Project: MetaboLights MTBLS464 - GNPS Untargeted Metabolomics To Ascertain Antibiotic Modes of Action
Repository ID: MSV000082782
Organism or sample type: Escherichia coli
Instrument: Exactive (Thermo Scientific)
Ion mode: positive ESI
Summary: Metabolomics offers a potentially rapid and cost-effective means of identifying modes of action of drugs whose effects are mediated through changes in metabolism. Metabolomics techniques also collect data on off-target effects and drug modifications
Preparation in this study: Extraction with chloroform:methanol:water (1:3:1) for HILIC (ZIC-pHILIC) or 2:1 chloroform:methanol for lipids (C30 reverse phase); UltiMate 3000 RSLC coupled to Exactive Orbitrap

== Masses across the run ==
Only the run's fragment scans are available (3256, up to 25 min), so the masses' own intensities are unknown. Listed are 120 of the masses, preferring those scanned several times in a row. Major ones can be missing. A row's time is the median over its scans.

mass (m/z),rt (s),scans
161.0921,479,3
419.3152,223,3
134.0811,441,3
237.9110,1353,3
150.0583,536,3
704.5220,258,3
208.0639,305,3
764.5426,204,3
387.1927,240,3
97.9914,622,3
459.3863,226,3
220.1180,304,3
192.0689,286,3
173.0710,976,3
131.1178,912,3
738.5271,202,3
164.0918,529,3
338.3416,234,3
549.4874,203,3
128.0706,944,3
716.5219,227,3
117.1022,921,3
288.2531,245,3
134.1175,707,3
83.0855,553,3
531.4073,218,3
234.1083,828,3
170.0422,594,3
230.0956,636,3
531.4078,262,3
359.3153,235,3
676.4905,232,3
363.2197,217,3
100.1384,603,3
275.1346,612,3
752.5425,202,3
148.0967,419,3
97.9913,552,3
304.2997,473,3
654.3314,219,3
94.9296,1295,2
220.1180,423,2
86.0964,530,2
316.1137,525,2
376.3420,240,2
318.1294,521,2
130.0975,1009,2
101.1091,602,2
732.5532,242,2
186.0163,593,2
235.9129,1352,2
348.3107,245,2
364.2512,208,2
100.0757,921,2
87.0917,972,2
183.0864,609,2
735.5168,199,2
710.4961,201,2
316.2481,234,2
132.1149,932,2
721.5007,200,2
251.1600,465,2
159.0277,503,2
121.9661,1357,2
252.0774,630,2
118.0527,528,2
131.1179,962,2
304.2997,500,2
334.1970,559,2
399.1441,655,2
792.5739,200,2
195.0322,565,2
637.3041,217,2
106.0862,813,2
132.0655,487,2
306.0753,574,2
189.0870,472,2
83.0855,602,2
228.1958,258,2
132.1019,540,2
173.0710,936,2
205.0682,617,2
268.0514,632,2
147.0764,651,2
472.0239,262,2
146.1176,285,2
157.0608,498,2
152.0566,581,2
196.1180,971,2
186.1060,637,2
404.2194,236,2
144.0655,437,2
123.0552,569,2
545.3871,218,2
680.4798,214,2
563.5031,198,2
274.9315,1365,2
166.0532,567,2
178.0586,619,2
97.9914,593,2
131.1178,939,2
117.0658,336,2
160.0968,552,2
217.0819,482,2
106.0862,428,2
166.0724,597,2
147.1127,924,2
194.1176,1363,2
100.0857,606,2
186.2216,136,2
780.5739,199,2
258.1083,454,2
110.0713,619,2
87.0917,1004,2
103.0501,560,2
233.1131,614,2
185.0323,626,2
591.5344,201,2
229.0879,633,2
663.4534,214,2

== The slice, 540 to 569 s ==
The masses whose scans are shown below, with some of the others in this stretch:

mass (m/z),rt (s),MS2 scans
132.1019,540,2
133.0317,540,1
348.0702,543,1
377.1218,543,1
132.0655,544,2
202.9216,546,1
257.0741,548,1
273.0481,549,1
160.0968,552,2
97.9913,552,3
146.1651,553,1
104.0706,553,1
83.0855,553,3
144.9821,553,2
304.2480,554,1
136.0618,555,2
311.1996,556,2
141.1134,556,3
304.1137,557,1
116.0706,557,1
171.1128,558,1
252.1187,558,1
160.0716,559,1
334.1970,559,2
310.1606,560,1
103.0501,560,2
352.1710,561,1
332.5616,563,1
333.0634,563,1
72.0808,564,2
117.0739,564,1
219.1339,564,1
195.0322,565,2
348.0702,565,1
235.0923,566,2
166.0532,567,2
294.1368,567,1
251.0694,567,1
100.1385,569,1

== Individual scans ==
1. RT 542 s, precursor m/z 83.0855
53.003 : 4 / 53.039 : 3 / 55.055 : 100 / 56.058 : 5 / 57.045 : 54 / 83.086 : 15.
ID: The ion is C6H11+. Possibly formed in the source.
Assigned peaks:
- m/z 83.086 C6H11+ precursor
- m/z 55.055 C4H7+ (C2H4 lost)

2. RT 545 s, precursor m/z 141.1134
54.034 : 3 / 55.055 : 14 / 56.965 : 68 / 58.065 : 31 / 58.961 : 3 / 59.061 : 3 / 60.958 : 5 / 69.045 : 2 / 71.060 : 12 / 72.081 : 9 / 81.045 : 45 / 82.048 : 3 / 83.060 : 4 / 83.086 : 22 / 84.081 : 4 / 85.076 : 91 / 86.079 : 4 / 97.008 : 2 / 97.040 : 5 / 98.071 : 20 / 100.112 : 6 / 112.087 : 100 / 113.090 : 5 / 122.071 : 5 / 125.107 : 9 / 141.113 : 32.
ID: Likely formula C6H12N4 ([M+H]+, ion C6H13N4+).
Possible structures for C6H12N4 [M+H]+ (probability):
- Methenamine, C1N2CN3CN1CN(C2)C3 (0.28)
- 1,3,5,7-tetrazatricyclo[5.1.1.13,5]decane, C1N2CN1CN1CN(C1)C2 (0.17)
- 1,2,3,4,5,6,7,8-octahydropyrazino[2,3-b]pyrazine, C1CNC2=C(N1)NCCN2 (0.09)
- none of these (0.46)
Assigned peaks:
- m/z 141.113 C6H13N4+ precursor
- m/z 112.087 C5H10N3+ (CH3N lost)
- m/z 98.071 C4H8N3+ (C2H5N lost)
- m/z 85.076 C4H9N2+ (C2H4N2 lost)
- m/z 84.081 C5H10N+ (CH3N3 lost)
- m/z 83.060 C4H7N2+ (C2H6N2 lost)
- m/z 81.045 C4H5N2+ (C2H8N2 lost)
- m/z 72.081 C4H10N+ (C2H3N3 lost)
- m/z 71.060 C3H7N2+ (C3H6N2 lost)
- m/z 58.065 C3H8N+ (C3H5N3 lost)
- m/z 55.055 C4H7+ (C2H6N4 lost)

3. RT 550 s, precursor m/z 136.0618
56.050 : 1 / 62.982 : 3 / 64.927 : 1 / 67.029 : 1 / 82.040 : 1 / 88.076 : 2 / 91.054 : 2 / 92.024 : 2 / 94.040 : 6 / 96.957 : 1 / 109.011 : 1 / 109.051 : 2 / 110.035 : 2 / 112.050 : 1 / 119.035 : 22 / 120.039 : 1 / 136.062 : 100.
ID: The ion is C5H6N5+.
Assigned peaks:
- m/z 136.062 C5H6N5+ precursor
- m/z 119.035 C5H3N4+ (NH3 lost)
- m/z 109.051 C4H5N4+ (HCN lost)
- m/z 94.040 C4H4N3+ (CH2N2 lost)
- m/z 92.024 C4H2N3+ (CH4N2 lost)

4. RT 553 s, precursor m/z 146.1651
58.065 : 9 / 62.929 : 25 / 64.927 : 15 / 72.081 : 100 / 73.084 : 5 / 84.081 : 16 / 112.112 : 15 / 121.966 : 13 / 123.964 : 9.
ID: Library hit: spermidine; C7H19N3; [M+H]+; NCCCCNCCCN. Regioisomers cannot be ruled out by MS2.
Assigned peaks:
- m/z 72.081 C4H10N+ from *CCCCN
- m/z 58.065 C3H8N+ (C4H12N2 lost)

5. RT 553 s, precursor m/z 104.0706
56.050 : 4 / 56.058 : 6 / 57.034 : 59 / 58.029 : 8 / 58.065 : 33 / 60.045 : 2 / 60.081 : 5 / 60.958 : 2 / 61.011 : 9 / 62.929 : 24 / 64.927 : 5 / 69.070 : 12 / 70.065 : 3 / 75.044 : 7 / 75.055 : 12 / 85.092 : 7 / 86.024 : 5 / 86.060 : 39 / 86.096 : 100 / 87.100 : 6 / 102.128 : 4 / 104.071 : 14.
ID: Likely formula C4H9NO2 ([M+H]+, ion C4H10NO2+).

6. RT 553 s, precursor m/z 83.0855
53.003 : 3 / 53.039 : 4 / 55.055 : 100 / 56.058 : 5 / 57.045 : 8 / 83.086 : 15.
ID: The ion is C6H11+. Possibly formed in the source.
Assigned peaks:
- m/z 83.086 C6H11+ precursor
- m/z 55.055 C4H7+ (C2H4 lost)

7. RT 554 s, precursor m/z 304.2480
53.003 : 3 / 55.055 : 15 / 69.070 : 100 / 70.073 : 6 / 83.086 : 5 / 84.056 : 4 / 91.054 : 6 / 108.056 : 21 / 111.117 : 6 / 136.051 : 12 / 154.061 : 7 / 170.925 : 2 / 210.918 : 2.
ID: Tentatively 2,2,4-Trimethyl-1,3-pentadienol diisobutyrate, CC(C)C(=O)OCC(C)(C)C(OC(=O)C(C)C)C(C)C or a related isomer (C16H30O4, [M+NH4]+). Likely class: Carboxylic acids and derivatives.
Possible structures for C16H30O4 [M+NH4]+ (probability):
- 2,2,4-Trimethyl-1,3-pentadienol diisobutyrate, CC(C)C(=O)OCC(C)(C)C(OC(=O)C(C)C)C(C)C (0.32)
- (3-butanoyloxy-2,2,4-trimethylpentyl) butanoate, CCCC(=O)OCC(C)(C)C(OC(=O)CCC)C(C)C (0.04)
- 2,4,4-trimethylpentane-1,3-diyl bis(2-methylpropanoate), CC(C)C(=O)OCC(C)C(OC(=O)C(C)C)C(C)(C)C (0.03)
- none of these (0.61)
Assigned peaks:
- m/z 111.117 C8H15+
- m/z 91.054 C7H7+
- m/z 83.086 C6H11+
- m/z 69.070 C5H9+
- m/z 55.055 C4H7+

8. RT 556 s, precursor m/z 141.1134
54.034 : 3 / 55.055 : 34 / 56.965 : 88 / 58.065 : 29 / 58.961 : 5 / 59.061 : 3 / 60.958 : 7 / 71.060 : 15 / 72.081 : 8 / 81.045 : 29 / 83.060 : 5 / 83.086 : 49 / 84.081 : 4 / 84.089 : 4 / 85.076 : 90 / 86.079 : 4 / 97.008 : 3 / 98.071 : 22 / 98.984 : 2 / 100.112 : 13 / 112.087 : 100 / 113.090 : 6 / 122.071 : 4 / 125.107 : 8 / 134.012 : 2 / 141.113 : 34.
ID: Likely formula C6H12N4 ([M+H]+, ion C6H13N4+).
Possible structures for C6H12N4 [M+H]+ (probability):
- Methenamine, C1N2CN3CN1CN(C2)C3 (0.28)
- 1,3,5,7-tetrazatricyclo[5.1.1.13,5]decane, C1N2CN1CN1CN(C1)C2 (0.17)
- 1,2,3,4,5,6,7,8-octahydropyrazino[2,3-b]pyrazine, C1CNC2=C(N1)NCCN2 (0.09)
- none of these (0.46)
Assigned peaks:
- m/z 141.113 C6H13N4+ precursor
- m/z 112.087 C5H10N3+ (CH3N lost)
- m/z 98.071 C4H8N3+ (C2H5N lost)
- m/z 85.076 C4H9N2+ (C2H4N2 lost)
- m/z 84.081 C5H10N+ (CH3N3 lost)
- m/z 83.060 C4H7N2+ (C2H6N2 lost)
- m/z 81.045 C4H5N2+ (C2H8N2 lost)
- m/z 72.081 C4H10N+ (C2H3N3 lost)
- m/z 71.060 C3H7N2+ (C3H6N2 lost)
- m/z 58.065 C3H8N+ (C3H5N3 lost)
- m/z 55.055 C4H7+ (C2H6N4 lost)

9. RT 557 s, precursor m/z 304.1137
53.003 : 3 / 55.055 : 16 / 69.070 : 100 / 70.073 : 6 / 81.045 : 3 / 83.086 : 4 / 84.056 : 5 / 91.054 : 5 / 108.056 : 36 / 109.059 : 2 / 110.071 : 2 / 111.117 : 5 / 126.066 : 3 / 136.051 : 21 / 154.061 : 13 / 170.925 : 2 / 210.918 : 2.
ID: Best ion formula, uncertain: C11H18N3O7+. The call may need more than this one scan.
Possible structures for C11H17N3O7 [M+H]+ (probability):
- CC(=O)NC(CCC(N)=O)C(=O)NC(CC(=O)O)C(=O)O (in silico) (0.10)
- CC(=O)NC(=O)CCC(N)C(=O)NC(CC(=O)O)C(=O)O (in silico) (0.03)
- none of these (0.87)
Assigned peaks:
- m/z 154.061 C6H8N3O2+
- m/z 136.051 C6H6N3O+
- m/z 111.117 C8H15+
- m/z 108.056 C5H6N3+
- m/z 91.054 C7H7+
- m/z 84.056 C3H6N3+
- m/z 83.086 C6H11+
- m/z 69.070 C5H9+
- m/z 55.055 C4H7+

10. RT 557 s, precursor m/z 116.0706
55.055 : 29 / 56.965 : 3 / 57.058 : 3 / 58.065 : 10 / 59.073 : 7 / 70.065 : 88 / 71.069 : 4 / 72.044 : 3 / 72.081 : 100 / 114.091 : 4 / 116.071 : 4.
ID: Tentatively Proline, O=C(O)C1CCCN1 (C5H9NO2, [M+H]+). Likely class: Carboxylic acids and derivatives.
Possible structures for C5H9NO2 [M+H]+ (probability):
- Proline, O=C(O)C1CCCN1 (0.67)
- 2-imino-3-methylbutanoic acid, CC(C)C(=N)C(=O)O (0.04)
- 2-(prop-1-enylamino)acetic acid, CC=CNCC(=O)O (0.03)
- none of these (0.26)
Assigned peaks:
- m/z 116.071 C5H10NO2+ precursor
- m/z 72.081 C4H10N+ (CO2 lost)
- m/z 70.065 C4H8N+ (CH2O2 lost)
- m/z 58.065 C3H8N+ (C2H2O2 lost)
- m/z 55.055 C4H7+ (CH3NO2 lost)

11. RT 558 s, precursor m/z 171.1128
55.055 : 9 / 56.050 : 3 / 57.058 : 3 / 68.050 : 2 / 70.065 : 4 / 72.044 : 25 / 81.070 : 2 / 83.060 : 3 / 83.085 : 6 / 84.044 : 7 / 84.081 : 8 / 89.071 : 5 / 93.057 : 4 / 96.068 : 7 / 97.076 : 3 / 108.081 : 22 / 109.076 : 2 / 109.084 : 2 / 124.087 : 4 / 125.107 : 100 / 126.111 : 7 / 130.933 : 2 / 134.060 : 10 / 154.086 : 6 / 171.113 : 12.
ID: Likely formula C8H14N2O2 ([M+H]+, ion C8H15N2O2+). Likely class: Carboxylic acids and derivatives.
Assigned peaks:
- m/z 171.113 C8H15N2O2+ precursor
- m/z 154.086 C8H12NO2+ (NH3 lost)
- m/z 125.107 C7H13N2+ (CH2O2 lost)
- m/z 108.081 C7H10N+ (CH5NO2 lost)
- m/z 89.071 C3H9N2O+ (C5H6O lost)
- m/z 84.081 C5H10N+ (C3H5NO2 lost)
- m/z 84.044 C4H6NO+ (C4H9NO lost)
- m/z 83.085 C6H11+ (C2H4N2O2 lost)
- m/z 72.044 C3H6NO+ (C5H9NO lost)
- m/z 55.055 C4H7+

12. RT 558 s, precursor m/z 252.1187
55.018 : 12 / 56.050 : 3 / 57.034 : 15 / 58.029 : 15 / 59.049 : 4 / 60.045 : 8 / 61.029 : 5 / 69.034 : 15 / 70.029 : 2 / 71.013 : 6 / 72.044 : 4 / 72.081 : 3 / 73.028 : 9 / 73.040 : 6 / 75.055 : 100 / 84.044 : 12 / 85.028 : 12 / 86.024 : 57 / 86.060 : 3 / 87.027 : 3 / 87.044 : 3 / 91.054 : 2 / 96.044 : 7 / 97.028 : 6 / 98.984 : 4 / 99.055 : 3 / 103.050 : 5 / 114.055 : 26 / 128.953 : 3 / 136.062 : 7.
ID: Best ion formula, uncertain: C8H18N3O6+.
Assigned peaks:
- m/z 114.055 C5H8NO2+
- m/z 103.050 C3H7N2O2+
- m/z 97.028 C5H5O2+
- m/z 96.044 C5H6NO+
- m/z 86.024 C3H4NO2+
- m/z 85.028 C4H5O2+
- m/z 84.044 C4H6NO+
- m/z 75.055 C2H7N2O+
- m/z 73.040 C2H5N2O+
- m/z 73.028 C3H5O2+
- m/z 72.044 C3H6NO+
- m/z 71.013 C3H3O2+
- m/z 69.034 C4H5O+
- m/z 61.029 C2H5O2+
- m/z 60.045 C2H6NO+
- m/z 58.029 C2H4NO+
- m/z 57.034 C3H5O+
- m/z 55.018 C3H3O+

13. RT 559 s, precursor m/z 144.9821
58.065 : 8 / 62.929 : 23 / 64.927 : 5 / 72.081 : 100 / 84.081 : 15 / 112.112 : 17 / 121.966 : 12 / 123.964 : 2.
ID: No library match. Formula: undetermined.

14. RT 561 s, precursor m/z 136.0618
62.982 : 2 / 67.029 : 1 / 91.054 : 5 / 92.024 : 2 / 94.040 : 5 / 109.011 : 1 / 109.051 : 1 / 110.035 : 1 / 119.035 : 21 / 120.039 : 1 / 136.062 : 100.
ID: The ion is C5H6N5+. Likely class: Imidazopyrimidines.
Assigned peaks:
- m/z 136.062 C5H6N5+ precursor
- m/z 119.035 C5H3N4+ (NH3 lost)
- m/z 109.051 C4H5N4+ (HCN lost)
- m/z 94.040 C4H4N3+ (CH2N2 lost)
- m/z 92.024 C4H2N3+ (CH4N2 lost)

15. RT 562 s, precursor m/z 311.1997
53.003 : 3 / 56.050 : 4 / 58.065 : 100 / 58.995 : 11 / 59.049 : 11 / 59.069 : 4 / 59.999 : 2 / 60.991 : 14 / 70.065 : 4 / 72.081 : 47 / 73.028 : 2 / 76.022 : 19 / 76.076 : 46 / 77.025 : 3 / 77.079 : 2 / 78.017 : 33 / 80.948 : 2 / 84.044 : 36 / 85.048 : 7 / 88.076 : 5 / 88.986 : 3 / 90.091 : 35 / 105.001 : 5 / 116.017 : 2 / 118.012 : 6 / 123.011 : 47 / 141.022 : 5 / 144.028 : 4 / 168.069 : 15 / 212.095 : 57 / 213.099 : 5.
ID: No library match. Formula: undetermined. By mass alone: 90.091 C4H12NO+, 88.076 C4H10NO+, 84.044 C4H6NO+, 76.076 C3H10NO+, 72.081 C4H10N+, 59.049 C3H7O+, 58.065 C3H8N+.

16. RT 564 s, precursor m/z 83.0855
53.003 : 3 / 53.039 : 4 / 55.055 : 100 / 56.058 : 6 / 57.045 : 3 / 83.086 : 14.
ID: The ion is C6H11+. Possibly formed in the source.
Assigned peaks:
- m/z 83.086 C6H11+ precursor
- m/z 55.055 C4H7+ (C2H4 lost)

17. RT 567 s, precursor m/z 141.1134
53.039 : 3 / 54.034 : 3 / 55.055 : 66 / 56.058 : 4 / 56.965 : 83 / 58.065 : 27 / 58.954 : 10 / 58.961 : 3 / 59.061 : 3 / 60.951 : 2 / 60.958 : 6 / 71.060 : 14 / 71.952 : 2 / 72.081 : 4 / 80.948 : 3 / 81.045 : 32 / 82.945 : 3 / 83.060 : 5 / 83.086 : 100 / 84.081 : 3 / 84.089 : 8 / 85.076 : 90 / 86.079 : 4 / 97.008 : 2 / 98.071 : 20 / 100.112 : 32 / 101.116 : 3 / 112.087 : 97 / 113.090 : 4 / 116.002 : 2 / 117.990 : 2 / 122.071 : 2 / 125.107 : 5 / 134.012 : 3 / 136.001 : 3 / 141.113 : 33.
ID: Likely formula C6H12N4 ([M+H]+, ion C6H13N4+).
Possible structures for C6H12N4 [M+H]+ (probability):
- Methenamine, C1N2CN3CN1CN(C2)C3 (0.28)
- 1,3,5,7-tetrazatricyclo[5.1.1.13,5]decane, C1N2CN1CN1CN(C1)C2 (0.17)
- 1,2,3,4,5,6,7,8-octahydropyrazino[2,3-b]pyrazine, C1CNC2=C(N1)NCCN2 (0.09)
- none of these (0.46)
Assigned peaks:
- m/z 141.113 C6H13N4+ precursor
- m/z 112.087 C5H10N3+ (CH3N lost)
- m/z 98.071 C4H8N3+ (C2H5N lost)
- m/z 85.076 C4H9N2+ (C2H4N2 lost)
- m/z 83.060 C4H7N2+ (C2H6N2 lost)
- m/z 81.045 C4H5N2+ (C2H8N2 lost)
- m/z 72.081 C4H10N+ (C2H3N3 lost)
- m/z 71.060 C3H7N2+ (C3H6N2 lost)
- m/z 58.065 C3H8N+ (C3H5N3 lost)
- m/z 55.055 C4H7+ (C2H6N4 lost)

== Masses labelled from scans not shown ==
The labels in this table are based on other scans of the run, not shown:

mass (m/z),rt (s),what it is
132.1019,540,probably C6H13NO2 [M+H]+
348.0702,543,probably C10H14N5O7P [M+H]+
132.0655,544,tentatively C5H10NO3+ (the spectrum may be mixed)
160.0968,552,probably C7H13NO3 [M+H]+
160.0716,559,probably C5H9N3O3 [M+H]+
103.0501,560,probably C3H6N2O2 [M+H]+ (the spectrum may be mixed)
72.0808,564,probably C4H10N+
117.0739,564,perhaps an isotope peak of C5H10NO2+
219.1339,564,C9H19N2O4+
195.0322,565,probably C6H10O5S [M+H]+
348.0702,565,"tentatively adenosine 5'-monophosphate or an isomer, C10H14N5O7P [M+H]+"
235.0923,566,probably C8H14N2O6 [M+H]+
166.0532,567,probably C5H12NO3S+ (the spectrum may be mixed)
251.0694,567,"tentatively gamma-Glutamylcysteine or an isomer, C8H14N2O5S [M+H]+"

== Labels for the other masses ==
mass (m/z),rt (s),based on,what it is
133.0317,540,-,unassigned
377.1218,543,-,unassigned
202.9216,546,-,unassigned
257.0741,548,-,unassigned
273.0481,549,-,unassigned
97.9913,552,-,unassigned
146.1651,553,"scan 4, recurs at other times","putatively spermidine, C7H19N3 [M+H]+ (perhaps background, or a peak's tail)"
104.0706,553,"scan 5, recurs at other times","probably C4H9NO2 [M+H]+ (perhaps background, or a peak's tail)"
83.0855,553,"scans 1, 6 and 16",C6H11+
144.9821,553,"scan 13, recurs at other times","unassigned (perhaps background, or a peak's tail)"
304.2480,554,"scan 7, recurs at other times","tentatively 2,2,4-Trimethyl-1,3-pentadienol diisobutyrate or an isomer, C16H30O4 [M+NH4]+, usually a lab contaminant (perhaps background, or a peak's tail)"
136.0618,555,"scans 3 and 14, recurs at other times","C5H6N5+ (perhaps background, or a peak's tail)"
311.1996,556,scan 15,unassigned
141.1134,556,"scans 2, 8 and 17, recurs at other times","probably C6H12N4 [M+H]+ (perhaps background, or a peak's tail)"
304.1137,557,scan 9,tentatively C11H18N3O7+
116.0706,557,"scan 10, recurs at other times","tentatively Proline, C5H9NO2 [M+H]+ (perhaps background, or a peak's tail)"
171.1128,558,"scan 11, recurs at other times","probably C8H14N2O2 [M+H]+ (perhaps background, or a peak's tail)"
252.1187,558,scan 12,tentatively C8H18N3O6+
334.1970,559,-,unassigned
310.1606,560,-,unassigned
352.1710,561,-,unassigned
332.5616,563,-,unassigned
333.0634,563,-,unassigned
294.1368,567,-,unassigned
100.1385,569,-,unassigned